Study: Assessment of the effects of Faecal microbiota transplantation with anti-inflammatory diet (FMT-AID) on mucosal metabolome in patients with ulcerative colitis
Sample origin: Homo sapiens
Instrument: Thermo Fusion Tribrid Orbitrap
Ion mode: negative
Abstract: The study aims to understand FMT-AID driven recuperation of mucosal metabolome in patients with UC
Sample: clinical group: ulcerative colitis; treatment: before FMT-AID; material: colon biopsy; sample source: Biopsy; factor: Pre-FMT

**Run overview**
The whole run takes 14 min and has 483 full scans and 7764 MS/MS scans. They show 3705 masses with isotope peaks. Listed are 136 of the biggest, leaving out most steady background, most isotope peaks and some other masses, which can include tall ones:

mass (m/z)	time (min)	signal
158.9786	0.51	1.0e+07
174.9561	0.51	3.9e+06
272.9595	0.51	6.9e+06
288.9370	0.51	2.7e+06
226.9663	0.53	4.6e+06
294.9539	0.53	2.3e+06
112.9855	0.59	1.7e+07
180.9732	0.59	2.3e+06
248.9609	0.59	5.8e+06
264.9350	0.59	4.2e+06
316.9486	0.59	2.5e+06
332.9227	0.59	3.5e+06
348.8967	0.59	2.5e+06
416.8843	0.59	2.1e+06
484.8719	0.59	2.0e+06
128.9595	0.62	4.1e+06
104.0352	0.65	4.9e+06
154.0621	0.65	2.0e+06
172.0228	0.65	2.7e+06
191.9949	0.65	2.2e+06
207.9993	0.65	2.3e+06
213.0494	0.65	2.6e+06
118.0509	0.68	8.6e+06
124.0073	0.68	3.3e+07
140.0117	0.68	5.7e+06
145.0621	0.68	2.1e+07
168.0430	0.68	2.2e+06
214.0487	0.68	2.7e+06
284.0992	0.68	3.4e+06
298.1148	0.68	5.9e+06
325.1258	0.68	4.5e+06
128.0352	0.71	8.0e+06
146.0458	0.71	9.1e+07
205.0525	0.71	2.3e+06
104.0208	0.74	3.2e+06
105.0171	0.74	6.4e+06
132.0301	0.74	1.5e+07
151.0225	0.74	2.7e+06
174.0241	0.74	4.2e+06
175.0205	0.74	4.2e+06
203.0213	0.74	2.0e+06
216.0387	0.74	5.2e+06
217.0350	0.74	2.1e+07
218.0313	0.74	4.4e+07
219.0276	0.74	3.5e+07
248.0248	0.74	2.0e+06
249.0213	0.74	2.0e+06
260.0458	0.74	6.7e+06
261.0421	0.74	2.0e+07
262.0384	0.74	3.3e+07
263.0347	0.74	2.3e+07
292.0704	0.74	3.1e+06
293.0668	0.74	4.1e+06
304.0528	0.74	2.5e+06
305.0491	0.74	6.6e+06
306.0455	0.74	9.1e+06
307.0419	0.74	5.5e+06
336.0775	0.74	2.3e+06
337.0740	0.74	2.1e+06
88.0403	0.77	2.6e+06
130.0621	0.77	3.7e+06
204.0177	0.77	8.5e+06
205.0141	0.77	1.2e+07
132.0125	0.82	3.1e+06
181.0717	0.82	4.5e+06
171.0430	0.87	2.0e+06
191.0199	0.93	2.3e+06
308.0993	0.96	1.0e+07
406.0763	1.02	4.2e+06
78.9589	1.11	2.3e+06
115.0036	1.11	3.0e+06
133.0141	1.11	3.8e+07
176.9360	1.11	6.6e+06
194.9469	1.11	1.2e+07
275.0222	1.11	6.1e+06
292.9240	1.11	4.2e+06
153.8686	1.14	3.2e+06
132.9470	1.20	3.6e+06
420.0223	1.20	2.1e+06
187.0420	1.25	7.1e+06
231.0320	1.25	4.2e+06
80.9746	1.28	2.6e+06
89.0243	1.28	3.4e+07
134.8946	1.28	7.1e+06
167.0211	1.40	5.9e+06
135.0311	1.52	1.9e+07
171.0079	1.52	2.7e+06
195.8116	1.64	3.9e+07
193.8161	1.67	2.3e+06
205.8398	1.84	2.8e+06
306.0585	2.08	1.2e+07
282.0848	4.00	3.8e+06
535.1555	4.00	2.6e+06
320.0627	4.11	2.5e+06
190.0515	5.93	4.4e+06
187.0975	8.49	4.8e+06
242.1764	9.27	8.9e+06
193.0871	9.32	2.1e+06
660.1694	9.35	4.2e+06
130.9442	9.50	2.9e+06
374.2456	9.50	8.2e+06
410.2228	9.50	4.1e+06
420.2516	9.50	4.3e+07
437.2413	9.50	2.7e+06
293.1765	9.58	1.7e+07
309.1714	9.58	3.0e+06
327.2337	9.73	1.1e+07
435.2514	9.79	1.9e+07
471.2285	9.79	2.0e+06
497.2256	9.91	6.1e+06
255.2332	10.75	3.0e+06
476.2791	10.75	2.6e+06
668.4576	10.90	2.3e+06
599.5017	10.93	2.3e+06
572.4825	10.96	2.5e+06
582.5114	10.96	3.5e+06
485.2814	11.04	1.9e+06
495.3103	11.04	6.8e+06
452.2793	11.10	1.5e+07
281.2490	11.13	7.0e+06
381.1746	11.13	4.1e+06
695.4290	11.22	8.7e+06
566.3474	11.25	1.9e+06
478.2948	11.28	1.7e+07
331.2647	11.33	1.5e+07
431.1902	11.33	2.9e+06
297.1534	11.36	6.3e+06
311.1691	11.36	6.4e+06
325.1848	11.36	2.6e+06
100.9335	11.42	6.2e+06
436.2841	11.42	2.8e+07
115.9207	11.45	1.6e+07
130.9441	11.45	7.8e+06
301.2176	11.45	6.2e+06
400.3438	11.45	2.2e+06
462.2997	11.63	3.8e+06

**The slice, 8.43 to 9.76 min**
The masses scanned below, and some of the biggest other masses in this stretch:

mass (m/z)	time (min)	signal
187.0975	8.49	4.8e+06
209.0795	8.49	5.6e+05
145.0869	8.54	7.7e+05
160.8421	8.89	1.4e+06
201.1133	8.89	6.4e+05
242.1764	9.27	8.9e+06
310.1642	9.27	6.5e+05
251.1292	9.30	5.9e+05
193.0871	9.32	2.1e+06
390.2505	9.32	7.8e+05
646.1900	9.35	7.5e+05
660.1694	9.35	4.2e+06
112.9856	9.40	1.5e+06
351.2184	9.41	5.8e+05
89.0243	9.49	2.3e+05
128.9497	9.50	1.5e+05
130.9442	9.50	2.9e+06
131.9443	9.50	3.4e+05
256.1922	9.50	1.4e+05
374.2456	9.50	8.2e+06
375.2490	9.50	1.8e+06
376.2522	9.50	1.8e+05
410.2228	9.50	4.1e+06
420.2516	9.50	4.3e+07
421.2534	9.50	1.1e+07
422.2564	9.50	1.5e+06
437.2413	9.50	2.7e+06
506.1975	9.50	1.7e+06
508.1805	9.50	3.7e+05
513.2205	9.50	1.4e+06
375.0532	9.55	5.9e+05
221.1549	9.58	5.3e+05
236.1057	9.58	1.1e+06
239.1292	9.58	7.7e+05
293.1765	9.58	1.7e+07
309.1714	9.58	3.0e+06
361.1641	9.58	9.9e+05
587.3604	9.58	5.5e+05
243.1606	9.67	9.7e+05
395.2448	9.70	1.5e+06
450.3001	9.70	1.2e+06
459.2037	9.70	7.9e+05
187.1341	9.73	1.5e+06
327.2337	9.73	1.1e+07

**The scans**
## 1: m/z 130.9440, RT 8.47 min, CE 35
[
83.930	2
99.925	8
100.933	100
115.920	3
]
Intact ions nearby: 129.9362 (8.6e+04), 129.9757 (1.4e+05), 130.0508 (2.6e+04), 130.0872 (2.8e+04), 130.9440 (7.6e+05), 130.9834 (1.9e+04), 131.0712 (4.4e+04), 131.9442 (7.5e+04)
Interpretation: Reads as inorganic or metal-containing ion. Estimated probability 0.80.

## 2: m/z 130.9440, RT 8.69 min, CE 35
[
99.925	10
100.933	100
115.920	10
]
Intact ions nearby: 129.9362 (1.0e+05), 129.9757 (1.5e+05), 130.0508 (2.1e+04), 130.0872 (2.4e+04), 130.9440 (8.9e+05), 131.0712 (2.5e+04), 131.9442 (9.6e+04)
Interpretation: Reads as inorganic or metal-containing ion. Estimated probability 0.80.

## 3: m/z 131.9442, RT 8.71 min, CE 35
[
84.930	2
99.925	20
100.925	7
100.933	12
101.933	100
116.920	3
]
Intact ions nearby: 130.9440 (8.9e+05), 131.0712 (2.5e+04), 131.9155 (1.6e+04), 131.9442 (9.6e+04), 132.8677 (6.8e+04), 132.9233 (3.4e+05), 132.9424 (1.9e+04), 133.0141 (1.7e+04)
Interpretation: Reads as inorganic or metal-containing ion. Estimated probability 0.80.

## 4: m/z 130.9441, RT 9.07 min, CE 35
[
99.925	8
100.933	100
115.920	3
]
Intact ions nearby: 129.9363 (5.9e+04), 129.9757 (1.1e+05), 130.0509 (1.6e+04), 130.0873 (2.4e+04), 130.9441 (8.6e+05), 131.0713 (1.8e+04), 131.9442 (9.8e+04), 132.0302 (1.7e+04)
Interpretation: Reads as inorganic or metal-containing ion. Estimated probability 0.80.

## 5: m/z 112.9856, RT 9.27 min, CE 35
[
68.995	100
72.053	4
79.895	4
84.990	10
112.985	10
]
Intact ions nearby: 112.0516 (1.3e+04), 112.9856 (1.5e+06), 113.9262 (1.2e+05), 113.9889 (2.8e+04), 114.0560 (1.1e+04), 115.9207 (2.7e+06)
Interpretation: The ion is C2F3O2-. Estimated probability 0.98. Likely class: Carboxylic acids and derivatives.
Peaks: m/z 112.985 C2F3O2- precursor; m/z 84.990 CF3O-; m/z 68.995 CF3-

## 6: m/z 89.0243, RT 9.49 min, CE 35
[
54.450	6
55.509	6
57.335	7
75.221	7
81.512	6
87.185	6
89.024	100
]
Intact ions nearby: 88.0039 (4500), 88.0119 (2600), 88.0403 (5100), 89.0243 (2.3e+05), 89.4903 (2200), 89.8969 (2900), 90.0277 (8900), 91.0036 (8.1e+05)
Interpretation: The ion is C3H5O3-. This scan alone may not settle the call.

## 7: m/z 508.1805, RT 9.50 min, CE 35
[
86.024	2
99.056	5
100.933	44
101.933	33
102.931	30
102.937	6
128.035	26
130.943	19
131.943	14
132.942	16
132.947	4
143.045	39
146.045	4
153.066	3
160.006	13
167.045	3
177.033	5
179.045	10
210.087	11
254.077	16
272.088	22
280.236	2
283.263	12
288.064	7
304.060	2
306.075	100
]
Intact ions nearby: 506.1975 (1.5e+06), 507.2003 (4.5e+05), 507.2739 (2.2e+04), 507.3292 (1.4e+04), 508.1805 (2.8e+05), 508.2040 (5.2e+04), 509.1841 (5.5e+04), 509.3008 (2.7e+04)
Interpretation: No confident formula. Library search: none.

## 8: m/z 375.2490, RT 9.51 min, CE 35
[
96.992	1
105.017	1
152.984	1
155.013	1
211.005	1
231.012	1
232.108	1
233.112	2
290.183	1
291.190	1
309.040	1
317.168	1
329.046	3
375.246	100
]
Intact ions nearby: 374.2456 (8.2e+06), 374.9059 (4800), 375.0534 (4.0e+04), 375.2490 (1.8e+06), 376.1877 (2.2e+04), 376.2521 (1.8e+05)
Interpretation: Tentative composition C21H32N3O3-. What was isolated is the M+1 isotope of that ion.

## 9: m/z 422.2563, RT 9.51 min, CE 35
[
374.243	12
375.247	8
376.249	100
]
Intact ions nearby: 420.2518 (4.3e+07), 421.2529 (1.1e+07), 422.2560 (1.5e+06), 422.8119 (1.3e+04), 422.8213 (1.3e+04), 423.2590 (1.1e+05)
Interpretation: Tentative composition C22H34N3O5-. What was isolated is the M+2 isotope of that ion.

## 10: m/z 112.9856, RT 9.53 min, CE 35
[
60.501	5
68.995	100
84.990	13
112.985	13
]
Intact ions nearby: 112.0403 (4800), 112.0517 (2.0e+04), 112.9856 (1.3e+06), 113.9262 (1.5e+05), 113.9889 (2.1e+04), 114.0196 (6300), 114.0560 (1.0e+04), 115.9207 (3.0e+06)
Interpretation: The ion is C2F3O2-. Estimated probability 0.97.
Peaks: m/z 112.985 C2F3O2- precursor; m/z 84.990 CF3O-; m/z 68.995 CF3-

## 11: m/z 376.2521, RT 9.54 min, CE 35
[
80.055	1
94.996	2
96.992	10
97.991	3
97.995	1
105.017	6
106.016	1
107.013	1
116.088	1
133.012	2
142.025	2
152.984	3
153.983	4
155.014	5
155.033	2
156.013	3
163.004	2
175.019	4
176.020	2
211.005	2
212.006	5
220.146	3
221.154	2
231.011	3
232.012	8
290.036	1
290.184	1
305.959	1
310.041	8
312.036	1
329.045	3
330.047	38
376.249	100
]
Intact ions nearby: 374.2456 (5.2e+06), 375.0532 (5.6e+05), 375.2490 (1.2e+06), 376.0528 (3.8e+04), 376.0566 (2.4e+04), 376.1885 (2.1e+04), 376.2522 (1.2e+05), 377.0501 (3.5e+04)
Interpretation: Tentative composition C21H32N3O3-. What was isolated is the M+2 isotope of that ion.

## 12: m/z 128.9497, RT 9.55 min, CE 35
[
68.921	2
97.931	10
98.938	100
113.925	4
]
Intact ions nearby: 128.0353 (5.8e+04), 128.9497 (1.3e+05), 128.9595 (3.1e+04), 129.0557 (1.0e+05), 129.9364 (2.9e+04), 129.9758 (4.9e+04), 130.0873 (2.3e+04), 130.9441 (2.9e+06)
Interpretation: Reads as inorganic or metal-containing ion. Estimated probability 0.80. The spectrum may be mixed.

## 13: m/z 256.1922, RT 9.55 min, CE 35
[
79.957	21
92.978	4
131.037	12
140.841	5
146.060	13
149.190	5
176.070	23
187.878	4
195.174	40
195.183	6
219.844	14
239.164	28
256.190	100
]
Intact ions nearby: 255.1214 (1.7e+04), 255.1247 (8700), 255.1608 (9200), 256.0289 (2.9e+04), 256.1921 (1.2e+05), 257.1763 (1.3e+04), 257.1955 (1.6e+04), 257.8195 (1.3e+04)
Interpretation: C14H26NO3-; most likely C14H27NO3 as [M-H]-. No structure assigned.

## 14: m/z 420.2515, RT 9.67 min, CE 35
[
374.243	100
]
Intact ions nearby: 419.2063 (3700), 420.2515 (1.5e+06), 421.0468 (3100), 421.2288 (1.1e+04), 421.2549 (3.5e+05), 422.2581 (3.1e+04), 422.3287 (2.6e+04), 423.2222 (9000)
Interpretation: The ion is C22H34N3O5-. Estimated probability 0.96. Likely class: Benzene and substituted derivatives. This scan alone may not settle the call.
Peaks: m/z 374.243 C21H32N3O3-

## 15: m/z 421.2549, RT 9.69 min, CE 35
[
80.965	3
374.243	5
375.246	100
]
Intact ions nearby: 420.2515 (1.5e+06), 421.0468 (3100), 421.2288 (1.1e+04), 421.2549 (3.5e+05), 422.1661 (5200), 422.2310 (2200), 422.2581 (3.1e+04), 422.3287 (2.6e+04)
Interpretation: The ion is C22H34N3O5-. What was isolated is the M+1 isotope of that ion.

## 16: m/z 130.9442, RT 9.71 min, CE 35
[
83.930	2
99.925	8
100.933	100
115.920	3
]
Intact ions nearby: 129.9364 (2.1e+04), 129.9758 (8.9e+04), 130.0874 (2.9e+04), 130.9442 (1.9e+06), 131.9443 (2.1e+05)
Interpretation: Reads as inorganic or metal-containing ion. Estimated probability 0.80.

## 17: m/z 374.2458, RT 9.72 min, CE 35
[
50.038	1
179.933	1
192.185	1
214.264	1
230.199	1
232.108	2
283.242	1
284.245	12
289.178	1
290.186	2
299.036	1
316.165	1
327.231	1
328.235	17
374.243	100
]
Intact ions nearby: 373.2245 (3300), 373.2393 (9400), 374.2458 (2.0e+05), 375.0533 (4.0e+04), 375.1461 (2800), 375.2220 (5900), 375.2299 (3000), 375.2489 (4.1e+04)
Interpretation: Appears at about the same time as scan 14, and together they fit one molecule, C21H33N3O3, as [M+HCOO]- there and [M-H]- here. That would make the ion C21H32N3O3-.

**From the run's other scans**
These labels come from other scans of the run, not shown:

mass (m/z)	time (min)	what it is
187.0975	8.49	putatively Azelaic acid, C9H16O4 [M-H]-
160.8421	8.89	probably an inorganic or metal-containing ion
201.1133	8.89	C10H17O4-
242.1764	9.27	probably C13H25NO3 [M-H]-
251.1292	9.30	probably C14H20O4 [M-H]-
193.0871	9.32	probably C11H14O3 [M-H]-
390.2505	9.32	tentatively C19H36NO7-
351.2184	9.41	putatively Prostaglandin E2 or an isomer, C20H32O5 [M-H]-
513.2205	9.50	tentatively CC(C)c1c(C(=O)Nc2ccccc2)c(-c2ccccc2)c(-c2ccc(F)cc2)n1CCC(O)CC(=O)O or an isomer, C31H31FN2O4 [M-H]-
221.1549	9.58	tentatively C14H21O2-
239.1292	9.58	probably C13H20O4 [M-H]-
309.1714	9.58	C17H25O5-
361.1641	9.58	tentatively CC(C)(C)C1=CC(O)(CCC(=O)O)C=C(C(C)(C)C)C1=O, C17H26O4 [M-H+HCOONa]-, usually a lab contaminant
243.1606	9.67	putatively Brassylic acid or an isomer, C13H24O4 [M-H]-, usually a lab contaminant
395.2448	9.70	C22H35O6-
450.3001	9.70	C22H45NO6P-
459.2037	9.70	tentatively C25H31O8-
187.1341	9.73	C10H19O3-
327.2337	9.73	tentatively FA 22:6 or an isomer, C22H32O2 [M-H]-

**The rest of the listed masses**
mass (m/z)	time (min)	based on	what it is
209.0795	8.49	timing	probably [M+Na-2H]- of the molecule that gives 187.0975 (putatively Azelaic acid)
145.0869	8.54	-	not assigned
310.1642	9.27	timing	probably [M-H+HCOONa]- of the molecule that gives 242.1764 (C13H25NO3)
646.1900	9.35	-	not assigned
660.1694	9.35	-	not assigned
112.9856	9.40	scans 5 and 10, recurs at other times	C2F3O2- (perhaps background, or a peak's tail)
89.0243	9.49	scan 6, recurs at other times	probably C3H5O3- (perhaps background, or a peak's tail)
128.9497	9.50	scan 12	probably an inorganic or metal-containing ion
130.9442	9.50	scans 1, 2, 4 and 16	probably an inorganic or metal-containing ion
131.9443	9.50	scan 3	probably an inorganic or metal-containing ion
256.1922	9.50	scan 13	probably C14H27NO3 [M-H]-
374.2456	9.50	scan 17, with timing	probably [M-H]- of the molecule that gives 420.2516 (C21H33N3O3)
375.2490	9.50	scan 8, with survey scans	probably an isotope peak of 374.2456
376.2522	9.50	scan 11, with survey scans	probably an isotope peak of 374.2456
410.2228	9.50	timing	probably [M+Cl]- of the molecule that gives 420.2516 (C21H33N3O3)
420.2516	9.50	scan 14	probably C22H34N3O5-, which with 374.2456, 410.2228 and 437.2413 fits [M+HCOO]- of C21H33N3O3
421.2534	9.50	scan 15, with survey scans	probably an isotope peak of 420.2516
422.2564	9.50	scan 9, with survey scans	probably an isotope peak of 420.2516
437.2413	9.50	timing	probably [M+NO3]- of the molecule that gives 420.2516 (C21H33N3O3)
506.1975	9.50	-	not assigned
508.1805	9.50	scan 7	not assigned
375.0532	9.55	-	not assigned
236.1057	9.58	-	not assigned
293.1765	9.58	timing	probably [M-H]- of the molecule that gives 361.1641 (tentatively CC(C)(C)C1=CC(O)(CCC(=O)O)C=C(C(C)(C)C)C1=O), usually a lab contaminant
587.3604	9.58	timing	probably [2M-H]- of the molecule that gives 361.1641 (tentatively CC(C)(C)C1=CC(O)(CCC(=O)O)C=C(C(C)(C)C)C1=O), usually a lab contaminant

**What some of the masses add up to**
- At 8.49 min, 2 masses probably come from one molecule, putatively Azelaic acid (C9H16O4): 187.0975 [M-H]- and 209.0795 [M+Na-2H]-.
- At 9.27 min, 2 masses probably come from one molecule, C13H25NO3: 242.1764 [M-H]- and 310.1642 [M-H+HCOONa]-.
- At 9.50 min, 4 masses probably come from one molecule, C21H33N3O3: 420.2516 [M+HCOO]-, 374.2456 [M-H]-, 410.2228 [M+Cl]- and 437.2413 [M+NO3]-.
- At 9.58 min, 3 masses probably come from one molecule, tentatively CC(C)(C)C1=CC(O)(CCC(=O)O)C=C(C(C)(C)C)C1=O (C17H26O4), usually a lab contaminant: 361.1641 [M-H+HCOONa]-, 293.1765 [M-H]- and 587.3604 [2M-H]-.